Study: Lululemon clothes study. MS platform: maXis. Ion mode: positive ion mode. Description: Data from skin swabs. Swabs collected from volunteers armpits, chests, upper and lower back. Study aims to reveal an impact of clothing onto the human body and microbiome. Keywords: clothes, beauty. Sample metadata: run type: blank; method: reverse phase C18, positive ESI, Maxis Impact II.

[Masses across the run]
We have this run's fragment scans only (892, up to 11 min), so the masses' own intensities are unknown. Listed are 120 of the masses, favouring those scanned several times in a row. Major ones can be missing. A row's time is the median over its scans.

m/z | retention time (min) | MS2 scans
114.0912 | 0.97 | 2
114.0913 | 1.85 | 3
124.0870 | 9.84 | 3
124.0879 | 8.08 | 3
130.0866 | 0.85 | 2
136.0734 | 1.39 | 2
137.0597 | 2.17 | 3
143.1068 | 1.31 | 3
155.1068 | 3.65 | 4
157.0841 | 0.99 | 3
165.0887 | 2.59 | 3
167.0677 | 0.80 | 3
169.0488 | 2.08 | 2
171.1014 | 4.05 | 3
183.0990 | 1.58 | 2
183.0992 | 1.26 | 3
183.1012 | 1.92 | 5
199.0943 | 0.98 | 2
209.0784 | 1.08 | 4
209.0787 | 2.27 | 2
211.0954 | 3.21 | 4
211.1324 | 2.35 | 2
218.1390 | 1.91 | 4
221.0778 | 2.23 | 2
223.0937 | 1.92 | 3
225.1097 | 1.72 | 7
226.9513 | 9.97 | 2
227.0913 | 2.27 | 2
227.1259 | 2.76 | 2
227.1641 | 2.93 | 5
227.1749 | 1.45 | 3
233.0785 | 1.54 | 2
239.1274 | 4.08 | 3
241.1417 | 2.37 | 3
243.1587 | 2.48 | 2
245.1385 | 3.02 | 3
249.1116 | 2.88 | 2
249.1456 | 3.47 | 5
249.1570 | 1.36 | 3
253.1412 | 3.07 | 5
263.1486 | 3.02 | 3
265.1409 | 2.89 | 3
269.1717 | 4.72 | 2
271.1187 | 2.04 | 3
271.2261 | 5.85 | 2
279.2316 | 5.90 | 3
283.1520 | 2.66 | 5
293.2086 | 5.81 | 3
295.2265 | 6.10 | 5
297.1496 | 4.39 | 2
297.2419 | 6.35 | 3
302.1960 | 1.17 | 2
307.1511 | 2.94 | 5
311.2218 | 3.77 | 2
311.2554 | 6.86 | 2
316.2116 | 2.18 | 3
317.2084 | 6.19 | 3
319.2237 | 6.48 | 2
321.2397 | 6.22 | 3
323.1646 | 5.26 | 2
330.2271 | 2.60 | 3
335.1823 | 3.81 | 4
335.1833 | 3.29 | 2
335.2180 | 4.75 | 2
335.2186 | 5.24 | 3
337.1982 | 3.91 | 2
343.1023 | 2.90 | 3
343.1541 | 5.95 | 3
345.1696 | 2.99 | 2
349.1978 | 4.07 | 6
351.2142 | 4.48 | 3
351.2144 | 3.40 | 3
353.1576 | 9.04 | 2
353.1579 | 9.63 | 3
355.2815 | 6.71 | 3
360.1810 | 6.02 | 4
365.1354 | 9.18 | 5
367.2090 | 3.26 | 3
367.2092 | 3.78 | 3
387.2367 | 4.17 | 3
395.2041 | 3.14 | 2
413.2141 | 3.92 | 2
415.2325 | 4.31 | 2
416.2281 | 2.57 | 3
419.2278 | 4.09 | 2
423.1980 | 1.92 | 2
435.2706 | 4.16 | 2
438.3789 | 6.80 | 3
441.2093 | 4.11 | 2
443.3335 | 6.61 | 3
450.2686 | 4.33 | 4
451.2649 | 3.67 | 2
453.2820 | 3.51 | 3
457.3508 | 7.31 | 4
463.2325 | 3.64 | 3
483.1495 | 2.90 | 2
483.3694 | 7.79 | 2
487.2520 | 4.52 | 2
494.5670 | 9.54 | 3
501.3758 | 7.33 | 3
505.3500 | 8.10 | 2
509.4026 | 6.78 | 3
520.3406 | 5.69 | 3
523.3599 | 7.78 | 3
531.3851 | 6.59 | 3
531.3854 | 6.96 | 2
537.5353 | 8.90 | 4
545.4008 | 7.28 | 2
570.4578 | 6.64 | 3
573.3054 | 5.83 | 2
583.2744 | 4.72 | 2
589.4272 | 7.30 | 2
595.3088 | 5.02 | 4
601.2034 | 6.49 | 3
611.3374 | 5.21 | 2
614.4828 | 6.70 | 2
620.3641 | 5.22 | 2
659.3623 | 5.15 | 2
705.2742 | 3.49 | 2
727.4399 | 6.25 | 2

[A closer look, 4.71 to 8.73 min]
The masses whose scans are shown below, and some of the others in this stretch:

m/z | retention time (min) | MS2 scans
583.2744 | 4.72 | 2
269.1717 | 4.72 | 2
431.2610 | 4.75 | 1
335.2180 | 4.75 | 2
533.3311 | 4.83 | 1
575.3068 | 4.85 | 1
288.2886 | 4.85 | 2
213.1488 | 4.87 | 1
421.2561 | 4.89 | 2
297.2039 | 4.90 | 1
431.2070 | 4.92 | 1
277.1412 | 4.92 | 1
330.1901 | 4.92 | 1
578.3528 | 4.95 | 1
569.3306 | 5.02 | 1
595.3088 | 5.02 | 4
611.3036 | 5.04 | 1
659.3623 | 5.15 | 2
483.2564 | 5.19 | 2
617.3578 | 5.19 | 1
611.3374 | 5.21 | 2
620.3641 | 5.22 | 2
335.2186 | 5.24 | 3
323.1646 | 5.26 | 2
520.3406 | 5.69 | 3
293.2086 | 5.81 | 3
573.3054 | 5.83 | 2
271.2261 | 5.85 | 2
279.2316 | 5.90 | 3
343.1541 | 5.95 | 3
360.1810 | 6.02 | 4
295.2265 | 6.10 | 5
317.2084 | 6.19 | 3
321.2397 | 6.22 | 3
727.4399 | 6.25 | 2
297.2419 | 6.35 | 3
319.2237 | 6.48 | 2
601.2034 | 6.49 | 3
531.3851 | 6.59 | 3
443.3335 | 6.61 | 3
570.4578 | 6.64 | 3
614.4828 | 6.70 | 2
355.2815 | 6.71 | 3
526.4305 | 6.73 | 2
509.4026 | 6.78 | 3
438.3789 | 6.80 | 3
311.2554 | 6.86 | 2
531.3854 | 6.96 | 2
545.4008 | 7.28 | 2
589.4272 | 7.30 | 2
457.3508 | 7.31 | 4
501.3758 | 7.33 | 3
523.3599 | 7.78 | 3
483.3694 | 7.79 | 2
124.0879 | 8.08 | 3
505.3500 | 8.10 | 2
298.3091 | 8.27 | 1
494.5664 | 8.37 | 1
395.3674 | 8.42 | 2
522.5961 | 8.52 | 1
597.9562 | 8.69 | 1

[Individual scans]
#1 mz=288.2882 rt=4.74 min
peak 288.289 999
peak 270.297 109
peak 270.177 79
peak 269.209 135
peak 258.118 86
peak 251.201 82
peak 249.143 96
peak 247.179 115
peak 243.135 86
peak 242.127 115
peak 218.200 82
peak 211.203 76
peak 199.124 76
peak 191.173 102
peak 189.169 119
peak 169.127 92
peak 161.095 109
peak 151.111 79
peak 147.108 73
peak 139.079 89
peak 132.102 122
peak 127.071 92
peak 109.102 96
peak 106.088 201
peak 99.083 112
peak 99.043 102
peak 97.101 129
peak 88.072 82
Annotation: Best ion formula, uncertain: C17H38NO2+. A better scan would help confirm this.

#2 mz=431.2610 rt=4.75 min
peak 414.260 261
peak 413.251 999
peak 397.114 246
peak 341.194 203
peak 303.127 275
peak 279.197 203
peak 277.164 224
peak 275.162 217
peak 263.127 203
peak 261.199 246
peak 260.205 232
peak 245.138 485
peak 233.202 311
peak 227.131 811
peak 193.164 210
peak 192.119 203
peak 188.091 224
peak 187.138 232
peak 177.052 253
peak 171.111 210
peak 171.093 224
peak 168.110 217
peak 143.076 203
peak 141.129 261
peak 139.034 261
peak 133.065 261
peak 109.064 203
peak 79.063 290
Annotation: Mass differences fit H2O to 413.251.

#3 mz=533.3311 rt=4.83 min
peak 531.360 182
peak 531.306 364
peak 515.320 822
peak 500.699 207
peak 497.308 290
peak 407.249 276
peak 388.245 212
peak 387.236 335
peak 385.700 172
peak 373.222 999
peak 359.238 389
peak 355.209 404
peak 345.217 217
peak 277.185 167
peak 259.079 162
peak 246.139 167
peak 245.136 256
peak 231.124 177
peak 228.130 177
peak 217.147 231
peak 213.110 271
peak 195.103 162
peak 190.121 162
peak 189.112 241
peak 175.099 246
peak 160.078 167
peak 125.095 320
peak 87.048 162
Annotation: Likely formula C27H48O10 ([M+H]+, ion C27H49O10+). A better scan would help confirm this.
Peak formulas, by exact mass: 125.095 C8H13O+; 189.112 C9H17O4+; 195.103 C11H15O3+; 213.110 C11H17O4+; 231.124 C11H19O5+; 245.136 C12H21O5+; 259.079 C11H15O7+; 355.209 C19H31O6+; 373.222 C19H33O7+; 387.236 C20H35O7+; 497.308 C27H45O8+ (2 H2O lost); 515.320 C27H47O9+ (H2O lost)

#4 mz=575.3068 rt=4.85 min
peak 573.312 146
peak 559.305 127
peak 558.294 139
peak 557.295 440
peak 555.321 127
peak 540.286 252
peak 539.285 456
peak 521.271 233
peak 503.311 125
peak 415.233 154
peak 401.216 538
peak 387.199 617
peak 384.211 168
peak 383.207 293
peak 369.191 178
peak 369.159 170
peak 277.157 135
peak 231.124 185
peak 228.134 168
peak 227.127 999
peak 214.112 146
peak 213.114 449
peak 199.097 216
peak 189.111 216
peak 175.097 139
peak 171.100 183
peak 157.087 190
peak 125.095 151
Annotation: Best ion formula, uncertain: C28H47O12+.
Peak formulas, by exact mass: 125.095 C8H13O+; 157.087 C8H13O3+; 171.100 C9H15O3+; 175.097 C8H15O4+; 189.111 C9H17O4+; 199.097 C10H15O4+; 213.114 C11H17O4+; 227.127 C12H19O4+; 231.124 C11H19O5+; 277.157 C20H21O+; 369.159 C18H25O8+; 369.191 C19H29O7+; 383.207 C20H31O7+; 387.199 C19H31O8+; 401.216 C20H33O8+; 415.233 C21H35O8+; 521.271 C28H41O9+ (3 H2O lost); 539.285 C28H43O10+ (2 H2O lost); 557.295 C28H45O11+ (H2O lost)

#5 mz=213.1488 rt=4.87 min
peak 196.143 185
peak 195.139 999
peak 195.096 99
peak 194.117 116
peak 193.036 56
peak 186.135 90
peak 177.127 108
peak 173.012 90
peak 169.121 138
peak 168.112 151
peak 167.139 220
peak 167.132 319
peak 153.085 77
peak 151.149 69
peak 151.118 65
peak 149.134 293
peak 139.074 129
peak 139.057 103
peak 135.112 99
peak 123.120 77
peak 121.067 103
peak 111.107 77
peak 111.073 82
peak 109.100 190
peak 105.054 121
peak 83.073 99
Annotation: Likely formula C12H20O3 ([M+H]+, ion C12H21O3+).
Possible structures for C12H20O3 [M+H]+ (probability): Dihydrojasmonic Acid, CCCCCC1C(=O)CCC1CC(=O)O, p=0.10; Alkyldihydropyrone C, CCC(C)CCC1CC(O)=C(C)C(=O)O1, p=0.08; 5-heptylidene-4-hydroxyoxan-2-one, CCCCCCC=C1COC(=O)CC1O, p=0.07; none of these, p=0.75
Peak formulas, by exact mass: 105.054 C4H9O3+; 109.100 C8H13+; 139.074 C8H11O2+ (C4H10O lost); 149.134 C11H17+ (CH2O2 + H2O lost); 151.149 C11H19+ (CH2O3 lost); 169.121 C10H17O2+ (C2H4O lost); 177.127 C12H17O+ (2 H2O lost); 195.139 C12H19O2+ (H2O lost)

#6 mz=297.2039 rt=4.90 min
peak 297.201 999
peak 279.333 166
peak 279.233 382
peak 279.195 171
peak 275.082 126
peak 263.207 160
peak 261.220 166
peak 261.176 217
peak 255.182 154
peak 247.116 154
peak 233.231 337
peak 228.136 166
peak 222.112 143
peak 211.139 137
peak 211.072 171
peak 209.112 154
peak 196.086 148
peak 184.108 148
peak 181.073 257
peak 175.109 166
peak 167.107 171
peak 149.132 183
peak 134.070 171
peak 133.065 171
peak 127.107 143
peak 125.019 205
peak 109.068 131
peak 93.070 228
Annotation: Best ion formula, uncertain: C15H30NaO4+. This ion alone may not settle the call. Some main peaks are unassigned, so the spectrum may be mixed.

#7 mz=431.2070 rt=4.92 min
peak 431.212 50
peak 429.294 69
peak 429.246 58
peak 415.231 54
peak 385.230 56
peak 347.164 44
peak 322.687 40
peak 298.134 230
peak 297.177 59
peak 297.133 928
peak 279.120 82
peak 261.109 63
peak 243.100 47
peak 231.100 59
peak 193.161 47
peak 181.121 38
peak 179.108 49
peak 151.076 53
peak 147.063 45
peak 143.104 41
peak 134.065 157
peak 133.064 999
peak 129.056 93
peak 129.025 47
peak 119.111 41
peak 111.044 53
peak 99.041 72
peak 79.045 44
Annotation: Likely formula C24H30O7 ([M+H]+, ion C24H31O7+). A better scan would help confirm this.
Peak formulas, by exact mass: 111.044 C6H7O2+; 129.056 C6H9O3+; 133.064 C9H9O+; 151.076 C9H11O2+; 179.108 C11H15O2+; 193.161 C13H21O+; 231.100 C14H15O3+; 243.100 C15H15O3+; 279.120 C15H19O5+; 297.133 C15H21O6+; 347.164 C23H23O3+

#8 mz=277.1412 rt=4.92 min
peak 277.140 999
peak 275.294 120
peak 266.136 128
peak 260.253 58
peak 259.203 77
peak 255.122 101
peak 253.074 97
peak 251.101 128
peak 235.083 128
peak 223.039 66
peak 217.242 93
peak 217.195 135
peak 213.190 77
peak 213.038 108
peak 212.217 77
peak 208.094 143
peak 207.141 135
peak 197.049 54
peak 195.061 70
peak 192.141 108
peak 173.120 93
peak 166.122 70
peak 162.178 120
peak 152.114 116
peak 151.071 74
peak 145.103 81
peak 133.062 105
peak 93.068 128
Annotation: Best ion formula, uncertain: C14H22NaO4+. This ion alone may not settle the call.

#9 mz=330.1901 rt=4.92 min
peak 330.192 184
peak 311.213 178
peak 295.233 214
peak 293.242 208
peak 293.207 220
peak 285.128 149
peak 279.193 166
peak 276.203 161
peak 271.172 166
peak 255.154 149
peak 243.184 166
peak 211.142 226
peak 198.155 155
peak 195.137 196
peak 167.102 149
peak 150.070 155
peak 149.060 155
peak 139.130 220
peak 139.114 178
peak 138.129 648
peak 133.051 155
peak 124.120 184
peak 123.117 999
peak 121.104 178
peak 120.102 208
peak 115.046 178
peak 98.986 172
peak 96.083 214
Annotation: By mass alone: 139.114 C9H15O+, 138.129 C9H16N+, 120.102 C5H14NO2+.

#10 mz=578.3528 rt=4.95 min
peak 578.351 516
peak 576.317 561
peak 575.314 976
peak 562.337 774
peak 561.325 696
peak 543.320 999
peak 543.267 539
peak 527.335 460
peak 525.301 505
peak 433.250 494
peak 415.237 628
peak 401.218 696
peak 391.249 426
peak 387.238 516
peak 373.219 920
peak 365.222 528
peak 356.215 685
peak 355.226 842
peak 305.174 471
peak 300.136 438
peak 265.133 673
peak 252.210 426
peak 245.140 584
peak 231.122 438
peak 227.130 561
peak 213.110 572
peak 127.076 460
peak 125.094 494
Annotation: The ion is C28H52NO11+. A better scan would help confirm this.
Peak formulas, by exact mass: 127.076 C7H11O2+; 213.110 C11H17O4+; 231.122 C11H19O5+; 245.140 C12H21O5+; 300.136 C21H18NO+; 305.174 C18H25O4+; 373.219 C19H33O7+; 387.238 C20H35O7+; 401.218 C20H33O8+; 415.237 C21H35O8+; 525.301 C28H45O9+ (2 H2O + NH3 lost); 543.320 C28H47O10+ (H2O + NH3 lost); 561.325 C28H49O11+ (NH3 lost); 578.351 precursor

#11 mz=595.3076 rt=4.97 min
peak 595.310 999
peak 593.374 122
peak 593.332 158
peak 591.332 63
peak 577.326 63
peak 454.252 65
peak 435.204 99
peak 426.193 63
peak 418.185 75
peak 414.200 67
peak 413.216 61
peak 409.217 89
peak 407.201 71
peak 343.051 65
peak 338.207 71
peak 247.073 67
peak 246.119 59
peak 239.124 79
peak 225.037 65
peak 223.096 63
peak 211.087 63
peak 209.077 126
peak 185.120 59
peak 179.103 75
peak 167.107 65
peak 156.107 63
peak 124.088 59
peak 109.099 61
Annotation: Best ion formula, uncertain: C29H48NaO11+. This ion alone may not settle the call.
Peak formulas, by exact mass: 167.107 C10H15O2+; 179.103 C9H16NaO2+; 209.077 C9H14NaO4+; 225.037 C8H10NaO6+; 239.124 C11H20NaO4+; 407.201 C20H32NaO7+; 409.217 C20H34NaO7+; 435.204 C21H32NaO8+; 595.310 precursor

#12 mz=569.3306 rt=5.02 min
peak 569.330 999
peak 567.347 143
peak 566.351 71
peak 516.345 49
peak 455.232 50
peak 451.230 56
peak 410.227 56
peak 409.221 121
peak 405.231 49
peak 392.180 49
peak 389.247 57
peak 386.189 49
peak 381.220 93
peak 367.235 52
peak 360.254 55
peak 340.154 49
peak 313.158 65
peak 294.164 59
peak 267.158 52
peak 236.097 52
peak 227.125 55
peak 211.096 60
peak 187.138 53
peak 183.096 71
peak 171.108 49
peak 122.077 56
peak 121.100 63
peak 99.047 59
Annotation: Best ion formula, uncertain: C28H50NaO10+. This ion alone may not settle the call.

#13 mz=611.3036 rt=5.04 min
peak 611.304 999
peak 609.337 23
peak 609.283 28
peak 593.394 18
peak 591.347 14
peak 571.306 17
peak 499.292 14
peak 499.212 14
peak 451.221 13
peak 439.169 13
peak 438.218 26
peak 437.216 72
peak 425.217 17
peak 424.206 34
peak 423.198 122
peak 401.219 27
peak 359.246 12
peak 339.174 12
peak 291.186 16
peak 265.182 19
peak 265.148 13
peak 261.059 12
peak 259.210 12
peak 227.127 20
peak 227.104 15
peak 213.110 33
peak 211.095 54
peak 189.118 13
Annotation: Best ion formula, uncertain: C29H48NaO12+.
Peak formulas, by exact mass: 227.104 C13H16NaO2+; 265.182 C16H25O3+; 359.246 C19H35O6+; 451.221 C20H35O11+; 611.304 precursor

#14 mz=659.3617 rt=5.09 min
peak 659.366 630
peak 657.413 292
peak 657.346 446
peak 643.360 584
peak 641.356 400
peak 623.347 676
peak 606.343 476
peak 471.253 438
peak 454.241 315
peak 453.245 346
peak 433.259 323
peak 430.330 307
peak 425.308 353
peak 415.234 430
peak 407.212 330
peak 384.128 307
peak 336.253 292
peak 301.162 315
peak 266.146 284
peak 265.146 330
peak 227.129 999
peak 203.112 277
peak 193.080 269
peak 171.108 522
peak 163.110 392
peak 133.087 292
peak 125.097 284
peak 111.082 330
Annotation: Best ion formula, uncertain: C33H55O13+. A better scan would help confirm this.
Peak formulas, by exact mass: 111.082 C7H11O+; 125.097 C8H13O+; 133.087 C6H13O3+; 163.110 C11H15O+; 227.129 C12H19O4+; 265.146 C15H21O4+; 415.234 C21H35O8+; 425.308 C21H45O8+; 433.259 C25H37O6+; 453.245 C24H37O8+; 471.253 C24H39O9+; 623.347 C33H51O11+ (2 H2O lost); 641.356 C33H53O12+ (H2O lost); 659.366 precursor

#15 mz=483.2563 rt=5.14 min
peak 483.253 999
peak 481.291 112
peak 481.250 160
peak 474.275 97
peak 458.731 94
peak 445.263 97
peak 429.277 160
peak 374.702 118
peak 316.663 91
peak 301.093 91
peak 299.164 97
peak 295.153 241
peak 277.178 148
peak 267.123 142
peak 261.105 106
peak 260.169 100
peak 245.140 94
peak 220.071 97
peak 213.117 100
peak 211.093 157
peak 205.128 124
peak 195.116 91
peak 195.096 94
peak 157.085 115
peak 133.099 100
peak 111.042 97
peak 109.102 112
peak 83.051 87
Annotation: The ion is C23H40NaO9+. This ion alone may not settle the call.

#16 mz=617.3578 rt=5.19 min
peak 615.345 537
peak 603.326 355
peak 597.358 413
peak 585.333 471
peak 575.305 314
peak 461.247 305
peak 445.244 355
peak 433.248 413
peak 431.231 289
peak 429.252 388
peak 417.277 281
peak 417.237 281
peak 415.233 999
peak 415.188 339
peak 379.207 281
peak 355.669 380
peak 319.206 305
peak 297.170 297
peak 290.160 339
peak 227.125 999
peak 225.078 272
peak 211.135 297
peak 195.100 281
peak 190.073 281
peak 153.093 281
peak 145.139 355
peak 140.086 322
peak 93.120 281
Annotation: Mass differences fit CH4O to 585.333.

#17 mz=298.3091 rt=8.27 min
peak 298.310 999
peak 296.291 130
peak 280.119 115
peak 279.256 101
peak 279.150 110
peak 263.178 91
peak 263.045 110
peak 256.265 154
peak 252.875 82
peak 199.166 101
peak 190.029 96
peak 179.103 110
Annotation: Best ion formula, uncertain: C19H40NO+. A better scan would help confirm this.

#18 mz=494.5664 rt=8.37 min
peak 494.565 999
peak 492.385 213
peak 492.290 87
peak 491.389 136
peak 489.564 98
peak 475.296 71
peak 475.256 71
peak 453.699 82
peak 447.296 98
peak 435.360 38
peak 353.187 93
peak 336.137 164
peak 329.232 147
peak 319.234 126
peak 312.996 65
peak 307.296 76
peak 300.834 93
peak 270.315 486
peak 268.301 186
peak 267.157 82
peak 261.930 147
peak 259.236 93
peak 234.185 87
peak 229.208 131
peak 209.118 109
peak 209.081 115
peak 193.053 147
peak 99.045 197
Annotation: Best ion formula, uncertain: C34H72N+.

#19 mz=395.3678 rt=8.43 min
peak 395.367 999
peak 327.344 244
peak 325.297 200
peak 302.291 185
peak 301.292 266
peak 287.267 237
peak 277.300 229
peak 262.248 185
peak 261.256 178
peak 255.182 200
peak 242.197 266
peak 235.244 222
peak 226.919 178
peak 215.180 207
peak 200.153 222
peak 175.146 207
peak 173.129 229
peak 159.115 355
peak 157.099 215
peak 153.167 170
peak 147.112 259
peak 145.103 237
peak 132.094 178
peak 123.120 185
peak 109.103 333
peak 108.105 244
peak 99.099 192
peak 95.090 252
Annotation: Best ion formula, uncertain: C29H47+. A better scan would help confirm this. Some main peaks are unassigned, so the spectrum may be mixed.

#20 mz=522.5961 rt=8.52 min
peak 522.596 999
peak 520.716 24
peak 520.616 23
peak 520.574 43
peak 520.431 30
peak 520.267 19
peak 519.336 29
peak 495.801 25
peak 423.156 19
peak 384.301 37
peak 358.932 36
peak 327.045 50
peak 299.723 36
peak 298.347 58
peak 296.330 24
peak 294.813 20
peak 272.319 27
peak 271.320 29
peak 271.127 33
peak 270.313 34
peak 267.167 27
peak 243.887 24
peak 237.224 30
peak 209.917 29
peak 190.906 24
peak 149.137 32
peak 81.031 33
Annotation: Best ion formula, uncertain: C36H76N+.

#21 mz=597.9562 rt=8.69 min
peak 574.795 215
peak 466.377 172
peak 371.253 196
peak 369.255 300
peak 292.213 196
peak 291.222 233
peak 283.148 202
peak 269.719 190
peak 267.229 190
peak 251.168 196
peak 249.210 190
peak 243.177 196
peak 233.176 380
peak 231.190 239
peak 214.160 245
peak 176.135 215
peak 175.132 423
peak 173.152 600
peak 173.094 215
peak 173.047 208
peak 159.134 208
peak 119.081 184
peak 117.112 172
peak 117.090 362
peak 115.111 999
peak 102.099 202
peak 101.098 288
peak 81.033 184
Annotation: By mass alone: 117.112 C4H13N4+.

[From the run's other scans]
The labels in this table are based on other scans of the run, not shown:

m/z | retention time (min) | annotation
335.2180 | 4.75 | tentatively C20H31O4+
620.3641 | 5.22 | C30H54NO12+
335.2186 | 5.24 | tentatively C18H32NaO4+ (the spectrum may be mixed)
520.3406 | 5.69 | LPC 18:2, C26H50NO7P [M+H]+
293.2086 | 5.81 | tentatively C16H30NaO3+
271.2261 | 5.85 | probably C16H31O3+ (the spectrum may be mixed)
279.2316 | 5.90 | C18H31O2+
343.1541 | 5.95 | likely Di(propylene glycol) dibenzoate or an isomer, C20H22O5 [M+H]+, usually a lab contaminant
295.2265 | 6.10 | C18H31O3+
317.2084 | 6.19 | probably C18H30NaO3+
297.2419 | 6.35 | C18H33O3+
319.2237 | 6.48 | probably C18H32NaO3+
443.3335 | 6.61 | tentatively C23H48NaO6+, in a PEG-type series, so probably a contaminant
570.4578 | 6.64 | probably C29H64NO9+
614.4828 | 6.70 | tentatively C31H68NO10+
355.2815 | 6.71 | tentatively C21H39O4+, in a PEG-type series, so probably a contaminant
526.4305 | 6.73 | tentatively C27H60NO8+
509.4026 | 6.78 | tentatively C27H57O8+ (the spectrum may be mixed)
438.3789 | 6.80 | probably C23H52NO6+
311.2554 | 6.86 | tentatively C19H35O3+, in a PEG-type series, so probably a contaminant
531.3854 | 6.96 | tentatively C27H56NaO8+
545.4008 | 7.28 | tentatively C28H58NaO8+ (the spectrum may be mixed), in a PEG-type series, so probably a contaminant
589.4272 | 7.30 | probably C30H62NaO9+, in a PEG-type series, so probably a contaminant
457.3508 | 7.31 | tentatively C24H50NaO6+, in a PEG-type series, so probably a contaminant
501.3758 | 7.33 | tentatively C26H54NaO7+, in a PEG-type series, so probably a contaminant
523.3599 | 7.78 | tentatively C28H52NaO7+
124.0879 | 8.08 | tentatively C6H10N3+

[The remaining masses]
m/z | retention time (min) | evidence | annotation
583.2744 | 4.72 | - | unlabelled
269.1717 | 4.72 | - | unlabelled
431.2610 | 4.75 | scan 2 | unlabelled
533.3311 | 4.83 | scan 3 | probably C27H48O10 [M+H]+
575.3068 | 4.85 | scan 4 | tentatively C28H47O12+
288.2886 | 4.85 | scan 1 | tentatively C17H38NO2+
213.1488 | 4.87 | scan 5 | probably C12H20O3 [M+H]+
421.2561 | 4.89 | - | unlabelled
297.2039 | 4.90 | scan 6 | tentatively C15H30NaO4+ (the spectrum may be mixed)
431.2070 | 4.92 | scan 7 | probably C24H30O7 [M+H]+
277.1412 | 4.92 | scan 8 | tentatively C14H22NaO4+
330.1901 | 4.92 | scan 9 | unlabelled
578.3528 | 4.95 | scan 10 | probably C28H52NO11+
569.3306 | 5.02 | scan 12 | tentatively C28H50NaO10+
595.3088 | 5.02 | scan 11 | tentatively C29H48NaO11+
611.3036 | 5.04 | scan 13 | tentatively C29H48NaO12+
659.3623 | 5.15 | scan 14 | tentatively C33H55O13+
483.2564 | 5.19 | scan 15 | probably C23H40NaO9+
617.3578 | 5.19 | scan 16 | unlabelled
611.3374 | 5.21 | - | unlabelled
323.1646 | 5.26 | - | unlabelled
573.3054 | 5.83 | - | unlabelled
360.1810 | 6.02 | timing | probably [M+NH4]+ of the molecule that gives 343.1541 (likely Di(propylene glycol) dibenzoate or an isomer), usually a lab contaminant
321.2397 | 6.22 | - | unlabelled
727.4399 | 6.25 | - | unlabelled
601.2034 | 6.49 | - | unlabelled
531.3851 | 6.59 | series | likely an ethoxylated polymer, in a series 44.026 Da apart in neutral mass
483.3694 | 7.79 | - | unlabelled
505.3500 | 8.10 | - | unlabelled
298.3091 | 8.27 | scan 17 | tentatively C19H40NO+
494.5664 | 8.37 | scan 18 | tentatively C34H72N+
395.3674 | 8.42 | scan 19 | tentatively C29H47+ (the spectrum may be mixed)
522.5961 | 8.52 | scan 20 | tentatively C36H76N+
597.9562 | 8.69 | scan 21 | unlabelled

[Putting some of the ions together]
- At 5.95 min, 2 masses probably come from one molecule, likely Di(propylene glycol) dibenzoate or an isomer (C20H22O5), usually a lab contaminant: 343.1541 [M+H]+ and 360.1810 [M+NH4]+.